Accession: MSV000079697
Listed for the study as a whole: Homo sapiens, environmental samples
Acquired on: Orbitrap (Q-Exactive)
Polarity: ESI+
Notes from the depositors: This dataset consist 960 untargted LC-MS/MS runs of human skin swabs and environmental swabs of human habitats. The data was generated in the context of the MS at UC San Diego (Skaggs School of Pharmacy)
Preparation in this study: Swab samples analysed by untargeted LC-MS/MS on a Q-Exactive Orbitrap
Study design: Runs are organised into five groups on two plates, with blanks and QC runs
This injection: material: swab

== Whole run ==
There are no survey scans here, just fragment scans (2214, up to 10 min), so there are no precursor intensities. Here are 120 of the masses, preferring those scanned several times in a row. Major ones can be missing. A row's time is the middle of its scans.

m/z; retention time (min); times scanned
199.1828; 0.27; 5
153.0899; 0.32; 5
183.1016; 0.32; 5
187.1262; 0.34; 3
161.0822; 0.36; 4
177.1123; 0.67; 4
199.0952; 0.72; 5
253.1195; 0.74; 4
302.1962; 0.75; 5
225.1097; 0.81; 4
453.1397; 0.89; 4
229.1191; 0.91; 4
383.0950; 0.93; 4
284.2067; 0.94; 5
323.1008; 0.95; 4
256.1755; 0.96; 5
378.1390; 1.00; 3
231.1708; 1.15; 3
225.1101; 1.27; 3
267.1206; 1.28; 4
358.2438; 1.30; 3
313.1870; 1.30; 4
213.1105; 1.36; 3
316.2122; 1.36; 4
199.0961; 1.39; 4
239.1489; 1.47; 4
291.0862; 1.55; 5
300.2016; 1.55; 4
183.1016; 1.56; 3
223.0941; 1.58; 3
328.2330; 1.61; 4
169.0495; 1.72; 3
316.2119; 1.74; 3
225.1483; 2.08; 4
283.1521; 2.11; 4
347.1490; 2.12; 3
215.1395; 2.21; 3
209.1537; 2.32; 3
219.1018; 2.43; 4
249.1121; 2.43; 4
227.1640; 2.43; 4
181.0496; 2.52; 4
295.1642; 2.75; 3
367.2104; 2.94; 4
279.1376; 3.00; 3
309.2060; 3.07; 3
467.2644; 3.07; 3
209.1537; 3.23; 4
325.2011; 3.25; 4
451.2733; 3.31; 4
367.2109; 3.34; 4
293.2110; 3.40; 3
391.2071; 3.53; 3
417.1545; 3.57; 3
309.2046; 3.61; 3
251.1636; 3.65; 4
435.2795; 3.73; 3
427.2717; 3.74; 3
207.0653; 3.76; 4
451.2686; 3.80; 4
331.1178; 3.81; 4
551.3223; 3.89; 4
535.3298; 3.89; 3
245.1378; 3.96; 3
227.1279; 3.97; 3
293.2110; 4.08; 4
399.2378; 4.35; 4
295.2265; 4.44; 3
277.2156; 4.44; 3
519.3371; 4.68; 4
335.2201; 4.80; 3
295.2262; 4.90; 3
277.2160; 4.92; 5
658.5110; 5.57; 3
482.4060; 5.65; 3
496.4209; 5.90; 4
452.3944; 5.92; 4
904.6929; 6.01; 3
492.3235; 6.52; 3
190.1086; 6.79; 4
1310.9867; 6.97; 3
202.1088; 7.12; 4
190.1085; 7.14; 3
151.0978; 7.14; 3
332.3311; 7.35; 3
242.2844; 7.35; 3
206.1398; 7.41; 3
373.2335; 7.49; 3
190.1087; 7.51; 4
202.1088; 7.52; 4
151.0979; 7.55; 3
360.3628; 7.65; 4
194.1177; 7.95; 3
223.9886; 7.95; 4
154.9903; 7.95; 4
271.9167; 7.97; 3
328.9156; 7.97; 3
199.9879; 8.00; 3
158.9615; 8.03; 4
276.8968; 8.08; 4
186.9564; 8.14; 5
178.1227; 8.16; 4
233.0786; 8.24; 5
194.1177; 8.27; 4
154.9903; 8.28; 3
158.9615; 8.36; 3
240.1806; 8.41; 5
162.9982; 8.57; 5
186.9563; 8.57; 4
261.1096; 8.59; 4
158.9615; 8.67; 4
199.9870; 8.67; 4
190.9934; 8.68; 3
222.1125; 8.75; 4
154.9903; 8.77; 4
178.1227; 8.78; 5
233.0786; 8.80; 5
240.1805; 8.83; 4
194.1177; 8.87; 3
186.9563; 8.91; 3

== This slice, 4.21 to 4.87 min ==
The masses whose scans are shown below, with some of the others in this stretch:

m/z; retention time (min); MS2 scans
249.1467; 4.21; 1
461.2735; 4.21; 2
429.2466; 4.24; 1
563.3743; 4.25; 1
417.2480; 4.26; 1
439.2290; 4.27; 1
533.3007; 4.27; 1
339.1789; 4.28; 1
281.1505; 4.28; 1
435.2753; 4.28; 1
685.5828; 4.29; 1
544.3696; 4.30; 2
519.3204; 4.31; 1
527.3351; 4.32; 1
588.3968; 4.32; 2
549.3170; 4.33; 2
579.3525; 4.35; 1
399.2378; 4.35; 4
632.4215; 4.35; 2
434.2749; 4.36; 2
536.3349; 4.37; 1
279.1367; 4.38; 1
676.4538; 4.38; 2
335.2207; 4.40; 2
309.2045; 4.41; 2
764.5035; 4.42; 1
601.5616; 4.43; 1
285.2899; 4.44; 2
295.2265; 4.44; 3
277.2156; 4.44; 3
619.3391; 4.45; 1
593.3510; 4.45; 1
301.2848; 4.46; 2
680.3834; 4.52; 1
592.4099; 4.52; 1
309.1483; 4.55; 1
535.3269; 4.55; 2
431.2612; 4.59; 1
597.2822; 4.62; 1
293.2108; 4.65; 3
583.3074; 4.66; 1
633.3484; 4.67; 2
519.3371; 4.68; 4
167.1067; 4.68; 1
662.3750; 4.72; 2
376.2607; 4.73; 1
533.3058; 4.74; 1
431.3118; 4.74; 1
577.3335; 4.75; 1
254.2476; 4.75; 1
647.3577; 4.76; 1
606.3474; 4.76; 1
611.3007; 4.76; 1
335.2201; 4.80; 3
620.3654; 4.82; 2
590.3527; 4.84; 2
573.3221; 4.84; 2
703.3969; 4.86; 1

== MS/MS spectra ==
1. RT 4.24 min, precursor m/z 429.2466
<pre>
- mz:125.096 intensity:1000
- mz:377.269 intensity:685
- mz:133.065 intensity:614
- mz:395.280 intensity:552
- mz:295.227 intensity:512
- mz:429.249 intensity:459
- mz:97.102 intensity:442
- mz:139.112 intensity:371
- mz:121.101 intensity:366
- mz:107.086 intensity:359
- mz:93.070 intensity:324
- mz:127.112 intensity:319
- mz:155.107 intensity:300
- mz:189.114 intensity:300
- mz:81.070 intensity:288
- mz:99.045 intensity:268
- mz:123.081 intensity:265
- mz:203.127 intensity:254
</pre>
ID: Composition C22H37O8+; not identified further. A better scan would help confirm this.
Peak formulas, by exact mass: 429.249 C22H37O8+ precursor; 295.227 C18H31O3+; 203.127 C10H19O4+; 155.107 C9H15O2+; 139.112 C9H15O+; 133.065 C9H9O+; 127.112 C8H15O+; 121.101 C9H13+; 107.086 C8H11+; 99.045 C5H7O2+; 97.102 C7H13+; 93.070 C7H9+; 81.070 C6H9+

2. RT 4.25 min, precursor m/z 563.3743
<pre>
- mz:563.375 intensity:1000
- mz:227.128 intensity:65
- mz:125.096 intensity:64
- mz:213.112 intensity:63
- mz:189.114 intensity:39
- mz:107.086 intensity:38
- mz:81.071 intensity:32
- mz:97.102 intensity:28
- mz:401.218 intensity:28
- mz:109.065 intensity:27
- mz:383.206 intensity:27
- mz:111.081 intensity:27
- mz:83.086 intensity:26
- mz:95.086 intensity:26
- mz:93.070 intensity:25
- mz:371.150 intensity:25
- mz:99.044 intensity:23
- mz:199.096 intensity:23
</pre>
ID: Tentatively PPG (9), CC(O)COC(C)COC(C)COC(C)COC(C)COC(C)COC(C)COC(C)COC(C)CO or a related isomer (C27H56O10, [M+Na]+). Another ion of the same compound would help confirm this.
Peak formulas, by exact mass: 563.375 C27H56NaO10+ precursor; 227.128 C12H19O4+; 213.112 C11H17O4+; 199.096 C10H15O4+; 111.081 C7H11O+; 109.065 C7H9O+; 107.086 C8H11+; 99.044 C5H7O2+; 97.102 C7H13+; 95.086 C7H11+; 93.070 C7H9+; 83.086 C6H11+; 81.071 C6H9+

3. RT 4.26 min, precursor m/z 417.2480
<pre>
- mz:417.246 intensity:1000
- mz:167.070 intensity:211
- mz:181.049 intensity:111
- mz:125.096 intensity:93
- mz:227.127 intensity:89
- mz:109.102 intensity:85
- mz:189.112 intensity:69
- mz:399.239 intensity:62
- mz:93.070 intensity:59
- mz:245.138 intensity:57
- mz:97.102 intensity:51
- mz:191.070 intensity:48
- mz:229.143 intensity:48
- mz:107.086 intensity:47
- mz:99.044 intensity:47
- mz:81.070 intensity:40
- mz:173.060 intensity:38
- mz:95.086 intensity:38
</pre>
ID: Low-mass fragments fit 109.102 C8H13+, 107.086 C8H11+, 99.044 C5H7O2+, 97.102 C7H13+, 95.086 C7H11+, 93.070 C7H9+, 81.070 C6H9+. Formula: undetermined. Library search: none.

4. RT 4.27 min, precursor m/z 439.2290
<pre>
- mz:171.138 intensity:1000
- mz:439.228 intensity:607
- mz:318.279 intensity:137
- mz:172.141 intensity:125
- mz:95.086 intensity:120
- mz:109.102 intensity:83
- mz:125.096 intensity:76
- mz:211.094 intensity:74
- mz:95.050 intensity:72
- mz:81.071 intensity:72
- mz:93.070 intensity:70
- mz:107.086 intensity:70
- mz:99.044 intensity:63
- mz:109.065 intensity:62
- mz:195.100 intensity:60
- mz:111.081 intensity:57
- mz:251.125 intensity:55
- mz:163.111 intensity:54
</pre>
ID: Likely formula C21H36O8 ([M+Na]+, ion C21H36NaO8+). A better scan would help confirm this.
Peak formulas, by exact mass: 439.228 C21H36NaO8+ precursor; 251.125 C12H20NaO4+; 211.094 C9H16NaO4+; 195.100 C9H16NaO3+; 171.138 C10H19O2+; 163.111 C11H15O+; 111.081 C7H11O+; 109.102 C8H13+; 109.065 C7H9O+; 107.086 C8H11+; 99.044 C5H7O2+; 95.086 C7H11+; 95.050 C6H7O+; 93.070 C7H9+; 81.071 C6H9+

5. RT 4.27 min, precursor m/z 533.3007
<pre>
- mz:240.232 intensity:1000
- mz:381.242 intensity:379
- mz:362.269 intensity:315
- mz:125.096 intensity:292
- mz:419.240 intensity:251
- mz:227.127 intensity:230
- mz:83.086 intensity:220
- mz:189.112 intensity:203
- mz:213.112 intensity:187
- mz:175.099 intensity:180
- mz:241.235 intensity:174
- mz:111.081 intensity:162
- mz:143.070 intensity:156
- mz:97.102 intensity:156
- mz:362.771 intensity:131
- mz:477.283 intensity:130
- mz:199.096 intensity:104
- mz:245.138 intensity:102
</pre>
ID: Low-mass fragments fit 111.081 C7H11O+, 97.102 C7H13+, 83.086 C6H11+. Tentative formulas, best first: C32H41N2O5+, score 0.36. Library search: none.

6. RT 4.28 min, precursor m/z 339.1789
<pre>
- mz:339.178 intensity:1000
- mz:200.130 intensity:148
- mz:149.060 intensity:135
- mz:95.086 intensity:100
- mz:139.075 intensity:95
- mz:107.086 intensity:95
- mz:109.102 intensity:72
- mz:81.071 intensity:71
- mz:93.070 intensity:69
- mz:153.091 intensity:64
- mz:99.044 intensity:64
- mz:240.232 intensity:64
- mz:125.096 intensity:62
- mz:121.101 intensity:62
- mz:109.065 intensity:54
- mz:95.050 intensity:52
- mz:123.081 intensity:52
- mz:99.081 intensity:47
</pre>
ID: Low-mass fragments fit 121.101 C9H13+, 109.102 C8H13+, 109.065 C7H9O+, 107.086 C8H11+, 99.081 C6H11O+, 99.044 C5H7O2+, 95.086 C7H11+, 95.050 C6H7O+, 93.070 C7H9+, 81.071 C6H9+. Tentative formulas, best first: C12H28N4O5P+, score 0.12. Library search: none.

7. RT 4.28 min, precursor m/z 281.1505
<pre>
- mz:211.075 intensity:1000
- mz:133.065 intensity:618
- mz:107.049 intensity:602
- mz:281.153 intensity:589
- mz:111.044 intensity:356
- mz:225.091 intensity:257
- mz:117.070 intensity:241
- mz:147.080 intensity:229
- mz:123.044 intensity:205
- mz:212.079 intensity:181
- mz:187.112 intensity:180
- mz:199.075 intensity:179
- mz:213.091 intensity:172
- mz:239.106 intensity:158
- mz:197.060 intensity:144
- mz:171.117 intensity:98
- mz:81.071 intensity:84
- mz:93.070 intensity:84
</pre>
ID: Tentative formulas, best first: C14H21N2O4+, score 0.52. Top candidate: [M+H]+ of C14H20N2O4. If C14H21N2O4+: peaks explained: 199.075 C13H11O2+, 187.112 C13H15O+, 171.117 C13H15+, 147.080 C10H11O+, 133.065 C9H9O+, 123.044 C7H7O2+, 117.070 C9H9+, 111.044 C6H7O2+, 107.049 C7H7O+, 93.070 C7H9+, 81.071 C6H9+. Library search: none.

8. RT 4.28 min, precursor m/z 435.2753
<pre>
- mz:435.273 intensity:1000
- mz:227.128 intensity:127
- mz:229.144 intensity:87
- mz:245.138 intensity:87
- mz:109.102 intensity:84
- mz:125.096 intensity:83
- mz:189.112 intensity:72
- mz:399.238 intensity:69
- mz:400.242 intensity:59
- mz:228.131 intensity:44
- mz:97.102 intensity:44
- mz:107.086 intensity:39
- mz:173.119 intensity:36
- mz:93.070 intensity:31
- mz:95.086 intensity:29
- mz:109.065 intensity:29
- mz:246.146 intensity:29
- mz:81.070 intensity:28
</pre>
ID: Tentative formulas, best first: C25H39O6+, score 0.85. If C25H39O6+: peaks explained: 245.138 C12H21O5+, 229.144 C12H21O4+, 227.128 C12H19O4+, 189.112 C9H17O4+, 109.102 C8H13+, 109.065 C7H9O+, 107.086 C8H11+, 97.102 C7H13+, 95.086 C7H11+, 93.070 C7H9+, 81.070 C6H9+. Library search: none.

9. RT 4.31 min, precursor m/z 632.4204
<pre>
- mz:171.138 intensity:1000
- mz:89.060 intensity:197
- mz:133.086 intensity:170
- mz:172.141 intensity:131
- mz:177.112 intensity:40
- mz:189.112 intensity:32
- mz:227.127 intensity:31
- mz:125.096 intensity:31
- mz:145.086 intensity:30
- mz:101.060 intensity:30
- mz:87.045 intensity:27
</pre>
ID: Likely formula C29H58O13 ([M+NH4]+, ion C29H62NO13+). A better scan would help confirm this.
Possible structures for C29H58O13 [M+NH4]+ (probability): CCCCCCCC(=O)OCCOCCOCCOCCOCCOCC(O)COCCOCCOCCOCCO (in silico), p=0.07; CCCCCCCC(=O)OCCOCCOCCOCCOCCOCCOCCOCCOCCOCC(O)CO (in silico), p=0.05; not listed, p=0.88
Peak formulas, by exact mass: 177.112 C8H17O4+; 171.138 C10H19O2+; 133.086 C6H13O3+; 89.060 C4H9O2+

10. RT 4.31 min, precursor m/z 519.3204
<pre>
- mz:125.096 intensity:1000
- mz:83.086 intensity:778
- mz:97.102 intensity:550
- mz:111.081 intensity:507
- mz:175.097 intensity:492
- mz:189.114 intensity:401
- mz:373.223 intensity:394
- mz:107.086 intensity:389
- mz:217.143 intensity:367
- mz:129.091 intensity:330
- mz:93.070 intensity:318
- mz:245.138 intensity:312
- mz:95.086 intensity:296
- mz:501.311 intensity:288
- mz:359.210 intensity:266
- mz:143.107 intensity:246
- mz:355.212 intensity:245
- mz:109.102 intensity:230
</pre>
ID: Losses from the precursor: H2O to 501.311. Low-mass fragments fit 143.107 C8H15O2+, 129.091 C7H13O2+, 111.081 C7H11O+, 109.102 C8H13+, 107.086 C8H11+, 97.102 C7H13+, 95.086 C7H11+, 93.070 C7H9+, 83.086 C6H11+. Tentative formulas, best first: C25H48N2O7P+, score 0.48. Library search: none.

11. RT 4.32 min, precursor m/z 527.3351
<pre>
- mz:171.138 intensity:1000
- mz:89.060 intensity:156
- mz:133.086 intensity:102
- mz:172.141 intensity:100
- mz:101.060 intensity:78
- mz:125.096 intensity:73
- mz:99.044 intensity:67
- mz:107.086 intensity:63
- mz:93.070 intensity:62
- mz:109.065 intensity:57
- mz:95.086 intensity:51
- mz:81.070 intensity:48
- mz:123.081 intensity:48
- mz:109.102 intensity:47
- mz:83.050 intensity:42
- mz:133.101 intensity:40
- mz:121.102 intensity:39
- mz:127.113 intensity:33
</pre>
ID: Likely formula C30H48O6 ([M+Na]+, ion C30H48NaO6+). A better scan would help confirm this.
Peak formulas, by exact mass: 171.138 C10H19O2+; 133.101 C10H13+; 109.102 C8H13+; 109.065 C7H9O+; 107.086 C8H11+; 101.060 C5H9O2+; 99.044 C5H7O2+; 95.086 C7H11+; 93.070 C7H9+; 83.050 C5H7O+; 81.070 C6H9+

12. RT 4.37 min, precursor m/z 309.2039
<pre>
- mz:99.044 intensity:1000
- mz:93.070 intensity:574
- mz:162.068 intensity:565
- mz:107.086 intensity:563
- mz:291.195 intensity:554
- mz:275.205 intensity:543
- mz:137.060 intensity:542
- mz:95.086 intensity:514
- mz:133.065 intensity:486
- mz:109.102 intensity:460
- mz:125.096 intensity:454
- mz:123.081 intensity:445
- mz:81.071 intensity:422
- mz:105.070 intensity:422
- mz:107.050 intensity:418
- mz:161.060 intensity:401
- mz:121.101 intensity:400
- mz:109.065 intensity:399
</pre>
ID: Likely formula C18H28O4 ([M+H]+, ion C18H29O4+).
Peak formulas, by exact mass: 291.195 C18H27O3+ loss of H2O; 162.068 C10H10O2+•; 161.060 C10H9O2+; 137.060 C8H9O2+; 133.065 C9H9O+; 121.101 C9H13+; 109.102 C8H13+; 109.065 C7H9O+; 107.086 C8H11+; 107.050 C7H7O+; 105.070 C8H9+; 99.044 C5H7O2+; 95.086 C7H11+; 93.070 C7H9+; 81.071 C6H9+

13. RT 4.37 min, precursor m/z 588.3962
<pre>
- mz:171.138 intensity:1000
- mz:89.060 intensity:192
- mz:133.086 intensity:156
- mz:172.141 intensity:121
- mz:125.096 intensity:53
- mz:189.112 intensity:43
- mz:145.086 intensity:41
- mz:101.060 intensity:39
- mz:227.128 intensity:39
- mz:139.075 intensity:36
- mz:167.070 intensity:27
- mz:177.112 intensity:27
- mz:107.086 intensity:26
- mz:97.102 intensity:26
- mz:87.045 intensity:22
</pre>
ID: Tentatively CCCCCCCC(=O)OCCOCCOCCOCCOCC(O)COCCOCCOCCOCCO or a related isomer (C27H54O12, [M+NH4]+). Class: Glycerolipids.
Possible structures for C27H54O12 [M+NH4]+ (probability): CCCCCCCC(=O)OCCOCCOCCOCCOCC(O)COCCOCCOCCOCCO, p=0.30; CCCCCCCC(=O)OCCOCC(O)COCCOCCOCCOCCOCCOCCOCCO (in silico), p=0.03; not listed, p=0.67
Peak formulas, by exact mass: 189.112 C9H17O4+; 171.138 C10H19O2+; 145.086 C7H13O3+; 133.086 C6H13O3+; 89.060 C4H9O2+

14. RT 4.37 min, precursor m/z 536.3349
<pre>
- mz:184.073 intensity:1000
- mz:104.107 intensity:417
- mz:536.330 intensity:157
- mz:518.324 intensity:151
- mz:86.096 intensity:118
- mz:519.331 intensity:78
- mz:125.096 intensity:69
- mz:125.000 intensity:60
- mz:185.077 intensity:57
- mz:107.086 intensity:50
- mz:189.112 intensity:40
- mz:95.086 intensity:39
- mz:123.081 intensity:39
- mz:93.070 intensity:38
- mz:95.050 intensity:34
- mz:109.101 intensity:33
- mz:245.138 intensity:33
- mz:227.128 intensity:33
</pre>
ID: Tentatively the lipid LPC 18:2;O (C26H50NO8P, [M+H]+).
Peak formulas, by exact mass: 536.330 C26H51NO8P+ precursor; 518.324 C26H49NO7P+ loss of H2O; 189.112 C9H17O4+; 184.073 C5H15NO4P+; 125.000 C2H6O4P+; 107.086 C8H11+; 104.107 C5H14NO+; 86.096 C5H12N+

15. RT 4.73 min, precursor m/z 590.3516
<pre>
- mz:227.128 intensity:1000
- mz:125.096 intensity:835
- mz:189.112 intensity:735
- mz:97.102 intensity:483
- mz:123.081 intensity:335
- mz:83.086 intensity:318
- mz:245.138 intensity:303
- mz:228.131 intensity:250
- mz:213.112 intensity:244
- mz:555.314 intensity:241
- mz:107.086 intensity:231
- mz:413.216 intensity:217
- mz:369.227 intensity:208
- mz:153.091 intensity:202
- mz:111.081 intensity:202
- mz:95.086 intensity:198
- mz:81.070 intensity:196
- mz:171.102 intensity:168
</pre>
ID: Losses from the precursor: H2O + NH3 to 555.314. Low-mass fragments fit 111.081 C7H11O+, 107.086 C8H11+, 97.102 C7H13+, 95.086 C7H11+, 83.086 C6H11+, 81.070 C6H9+. Formula: undetermined. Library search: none.

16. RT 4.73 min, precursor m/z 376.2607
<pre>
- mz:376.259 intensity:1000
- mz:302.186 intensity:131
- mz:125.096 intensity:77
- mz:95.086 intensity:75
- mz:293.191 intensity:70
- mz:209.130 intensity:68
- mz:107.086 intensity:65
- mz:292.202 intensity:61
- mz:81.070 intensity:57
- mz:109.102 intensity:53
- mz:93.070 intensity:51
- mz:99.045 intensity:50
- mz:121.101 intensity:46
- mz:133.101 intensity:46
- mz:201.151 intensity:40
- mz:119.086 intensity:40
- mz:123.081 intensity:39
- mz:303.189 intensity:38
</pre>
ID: [M+H]+ of C21H33N3O3; best candidate, uncertain: CC(C)(C)C(=O)Nc1cc(NC(=O)C(C)(C)C)cc(NC(=O)C(C)(C)C)c1. A better scan would help confirm this.
Possible structures for C21H33N3O3 [M+H]+ (probability): CC(C)(C)C(=O)Nc1cc(NC(=O)C(C)(C)C)cc(NC(=O)C(C)(C)C)c1, p=0.61; N-[3,5-bis(2-methylbutanoylamino)phenyl]-2-methylbutanamide, CCC(C)C(=O)Nc1cc(NC(=O)C(C)CC)cc(NC(=O)C(C)CC)c1, p=0.04; not listed, p=0.35
Peak formulas, by exact mass: 376.259 C21H34N3O3+ precursor; 302.186 C17H24N3O2+ loss of C4H10O; 292.202 C16H26N3O2+ loss of C5H8O; 201.151 C14H19N+•; 133.101 C10H13+; 121.101 C9H13+; 119.086 C9H11+; 109.102 C8H13+; 107.086 C8H11+; 99.045 C5H7O2+; 95.086 C7H11+; 93.070 C7H9+; 81.070 C6H9+

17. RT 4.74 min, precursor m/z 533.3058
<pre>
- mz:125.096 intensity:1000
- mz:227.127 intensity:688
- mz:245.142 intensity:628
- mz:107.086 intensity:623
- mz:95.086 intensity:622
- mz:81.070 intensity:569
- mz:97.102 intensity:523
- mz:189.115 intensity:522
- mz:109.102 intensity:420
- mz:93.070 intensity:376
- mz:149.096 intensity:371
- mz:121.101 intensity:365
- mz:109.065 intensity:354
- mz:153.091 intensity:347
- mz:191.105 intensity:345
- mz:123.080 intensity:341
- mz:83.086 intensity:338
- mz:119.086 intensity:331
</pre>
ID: Low-mass fragments fit 121.101 C9H13+, 119.086 C9H11+, 109.102 C8H13+, 109.065 C7H9O+, 107.086 C8H11+, 97.102 C7H13+, 95.086 C7H11+, 93.070 C7H9+, 83.086 C6H11+, 81.070 C6H9+. Formula: undetermined. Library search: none.

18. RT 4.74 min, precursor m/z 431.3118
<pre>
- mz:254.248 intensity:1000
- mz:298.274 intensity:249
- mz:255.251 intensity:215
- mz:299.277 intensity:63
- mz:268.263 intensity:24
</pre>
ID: Likely formula C22H42N2O6 ([M+H]+, ion C22H43N2O6+). Class: Carboxylic acids and derivatives. A better scan would help confirm this.
Possible structures for C22H42N2O6 [M+H]+ (probability): CCCCCCCCCCCCCC(=O)N(CCO)CCN(CC(=O)O)CC(=O)O, p=0.37; not listed, p=0.63
Peak formulas, by exact mass: 298.274 C18H36NO2+; 254.248 C16H32NO+

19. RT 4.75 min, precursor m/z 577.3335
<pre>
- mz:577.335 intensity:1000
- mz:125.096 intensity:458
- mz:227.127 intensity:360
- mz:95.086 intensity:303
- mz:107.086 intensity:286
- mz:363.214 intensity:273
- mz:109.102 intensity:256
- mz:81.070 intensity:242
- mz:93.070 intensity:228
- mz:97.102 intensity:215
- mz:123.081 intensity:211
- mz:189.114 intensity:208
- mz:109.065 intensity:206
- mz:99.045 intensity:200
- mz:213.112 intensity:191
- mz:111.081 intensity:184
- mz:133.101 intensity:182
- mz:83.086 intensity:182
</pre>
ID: Ion formula probably C32H49O9+. A better scan would help confirm this.
Peak formulas, by exact mass: 577.335 C32H49O9+ precursor; 227.127 C12H19O4+; 213.112 C11H17O4+; 133.101 C10H13+; 111.081 C7H11O+; 109.102 C8H13+; 109.065 C7H9O+; 107.086 C8H11+; 99.045 C5H7O2+; 97.102 C7H13+; 95.086 C7H11+; 93.070 C7H9+; 83.086 C6H11+; 81.070 C6H9+

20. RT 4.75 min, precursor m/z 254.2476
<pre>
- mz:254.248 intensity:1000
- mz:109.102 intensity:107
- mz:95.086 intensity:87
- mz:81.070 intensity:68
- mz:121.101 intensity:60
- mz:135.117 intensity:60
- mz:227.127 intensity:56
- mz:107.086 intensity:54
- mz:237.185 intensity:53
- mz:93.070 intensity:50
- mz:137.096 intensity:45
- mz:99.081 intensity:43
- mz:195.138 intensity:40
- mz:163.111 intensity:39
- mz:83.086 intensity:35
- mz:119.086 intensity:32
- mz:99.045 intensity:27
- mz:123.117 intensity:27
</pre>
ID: Composition C16H32NO+; not identified further. Another ion of the same compound would help confirm this.

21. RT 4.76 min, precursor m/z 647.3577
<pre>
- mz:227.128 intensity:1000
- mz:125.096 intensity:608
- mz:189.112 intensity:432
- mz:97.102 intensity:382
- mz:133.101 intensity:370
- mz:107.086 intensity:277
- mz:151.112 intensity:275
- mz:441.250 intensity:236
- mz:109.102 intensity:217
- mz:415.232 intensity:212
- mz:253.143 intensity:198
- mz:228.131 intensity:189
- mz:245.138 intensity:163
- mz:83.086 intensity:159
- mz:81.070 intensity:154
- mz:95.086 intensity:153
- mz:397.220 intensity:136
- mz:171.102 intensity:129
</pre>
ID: Low-mass fragments fit 133.101 C10H13+, 109.102 C8H13+, 107.086 C8H11+, 97.102 C7H13+, 95.086 C7H11+, 83.086 C6H11+, 81.070 C6H9+. Formula: undetermined. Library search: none.

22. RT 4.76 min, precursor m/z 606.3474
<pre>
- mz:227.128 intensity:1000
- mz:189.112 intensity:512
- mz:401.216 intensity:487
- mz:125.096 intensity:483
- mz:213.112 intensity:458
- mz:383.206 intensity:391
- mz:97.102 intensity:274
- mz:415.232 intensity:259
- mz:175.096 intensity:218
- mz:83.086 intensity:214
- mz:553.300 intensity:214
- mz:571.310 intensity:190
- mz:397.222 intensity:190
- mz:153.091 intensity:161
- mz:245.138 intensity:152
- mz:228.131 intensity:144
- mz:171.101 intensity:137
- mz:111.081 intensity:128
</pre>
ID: Ion formula probably C29H52NO12+.
Peak formulas, by exact mass: 571.310 C29H47O11+ loss of H2O + NH3; 553.300 C29H45O10+ loss of 2 H2O + NH3; 415.232 C21H35O8+; 401.216 C20H33O8+; 397.222 C21H33O7+; 383.206 C20H31O7+; 245.138 C12H21O5+; 227.128 C12H19O4+; 213.112 C11H17O4+; 189.112 C9H17O4+; 175.096 C8H15O4+; 171.101 C9H15O3+; 153.091 C9H13O2+; 111.081 C7H11O+; 97.102 C7H13+; 83.086 C6H11+

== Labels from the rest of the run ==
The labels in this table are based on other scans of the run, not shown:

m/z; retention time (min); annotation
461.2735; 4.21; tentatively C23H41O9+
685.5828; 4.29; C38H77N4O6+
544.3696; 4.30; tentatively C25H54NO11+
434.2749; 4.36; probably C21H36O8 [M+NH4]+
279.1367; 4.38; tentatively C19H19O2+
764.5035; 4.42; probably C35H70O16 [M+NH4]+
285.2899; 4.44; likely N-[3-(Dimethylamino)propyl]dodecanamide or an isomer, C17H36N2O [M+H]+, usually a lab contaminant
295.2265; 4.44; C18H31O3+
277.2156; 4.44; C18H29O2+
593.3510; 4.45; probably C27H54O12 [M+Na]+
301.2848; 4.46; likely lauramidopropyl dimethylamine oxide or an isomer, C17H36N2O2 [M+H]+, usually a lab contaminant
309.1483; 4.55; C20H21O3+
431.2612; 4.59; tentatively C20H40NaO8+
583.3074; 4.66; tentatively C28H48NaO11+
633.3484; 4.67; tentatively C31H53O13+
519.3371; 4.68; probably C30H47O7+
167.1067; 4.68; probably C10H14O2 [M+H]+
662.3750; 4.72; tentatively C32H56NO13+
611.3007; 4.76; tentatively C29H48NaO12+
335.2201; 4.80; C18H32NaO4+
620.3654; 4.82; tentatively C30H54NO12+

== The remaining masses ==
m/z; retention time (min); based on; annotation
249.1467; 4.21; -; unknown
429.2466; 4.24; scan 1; probably C22H37O8+
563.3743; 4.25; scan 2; tentatively PPG (9) or an isomer, C27H56O10 [M+Na]+, usually a lab contaminant
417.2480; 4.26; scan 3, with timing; probably [M+H]+ of the molecule that gives 439.2290 (C21H36O8)
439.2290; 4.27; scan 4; probably C21H36O8 [M+Na]+
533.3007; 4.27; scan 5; unknown
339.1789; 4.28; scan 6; unknown
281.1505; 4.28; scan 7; unknown
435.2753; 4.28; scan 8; unknown
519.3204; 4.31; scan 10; unknown
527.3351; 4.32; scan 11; probably C30H48O6 [M+Na]+
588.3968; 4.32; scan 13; tentatively CCCCCCCC(=O)OCCOCCOCCOCCOCC(O)COCCOCCOCCOCCO or an isomer, C27H54O12 [M+NH4]+, usually a lab contaminant
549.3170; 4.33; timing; probably [M+2Na-H]+ of the molecule that gives 527.3351 (C30H48O6)
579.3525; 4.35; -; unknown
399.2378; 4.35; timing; probably [M+H-H2O]+ of the molecule that gives 434.2749 (C21H36O8)
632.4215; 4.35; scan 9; probably C29H58O13 [M+NH4]+
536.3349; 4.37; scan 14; tentatively LPC 18:2;O, C26H50NO8P [M+H]+
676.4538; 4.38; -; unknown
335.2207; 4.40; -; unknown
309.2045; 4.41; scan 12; probably C18H28O4 [M+H]+
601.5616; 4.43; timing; probably [2M+H]+ of the molecule that gives 301.2848 (likely lauramidopropyl dimethylamine oxide or an isomer), usually a lab contaminant
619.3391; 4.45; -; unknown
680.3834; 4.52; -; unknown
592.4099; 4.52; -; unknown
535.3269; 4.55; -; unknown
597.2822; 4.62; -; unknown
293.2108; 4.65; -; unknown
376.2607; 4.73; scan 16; tentatively CC(C)(C)C(=O)Nc1cc(NC(=O)C(C)(C)C)cc(NC(=O)C(C)(C)C)c1, C21H33N3O3 [M+H]+, usually a lab contaminant
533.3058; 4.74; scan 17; unknown
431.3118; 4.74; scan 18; probably C22H42N2O6 [M+H]+
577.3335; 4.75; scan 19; tentatively C32H49O9+
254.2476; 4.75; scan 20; probably C16H32NO+
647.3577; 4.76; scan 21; unknown
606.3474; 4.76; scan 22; tentatively C29H52NO12+
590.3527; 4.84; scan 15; unknown
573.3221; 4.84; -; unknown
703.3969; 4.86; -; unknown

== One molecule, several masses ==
- At 4.27 min, 2 masses probably come from one molecule, C21H36O8: 439.2290 [M+Na]+ and 417.2480 [M+H]+.
- At 4.32 min, 2 masses probably come from one molecule, C30H48O6: 527.3351 [M+Na]+ and 549.3170 [M+2Na-H]+.
- At 4.36 min, 2 masses probably come from one molecule, C21H36O8: 434.2749 [M+NH4]+ and 399.2378 [M+H-H2O]+.
- At 4.46 min, 2 masses probably come from one molecule, likely lauramidopropyl dimethylamine oxide or an isomer (C17H36N2O2), usually a lab contaminant: 301.2848 [M+H]+ and 601.5616 [2M+H]+.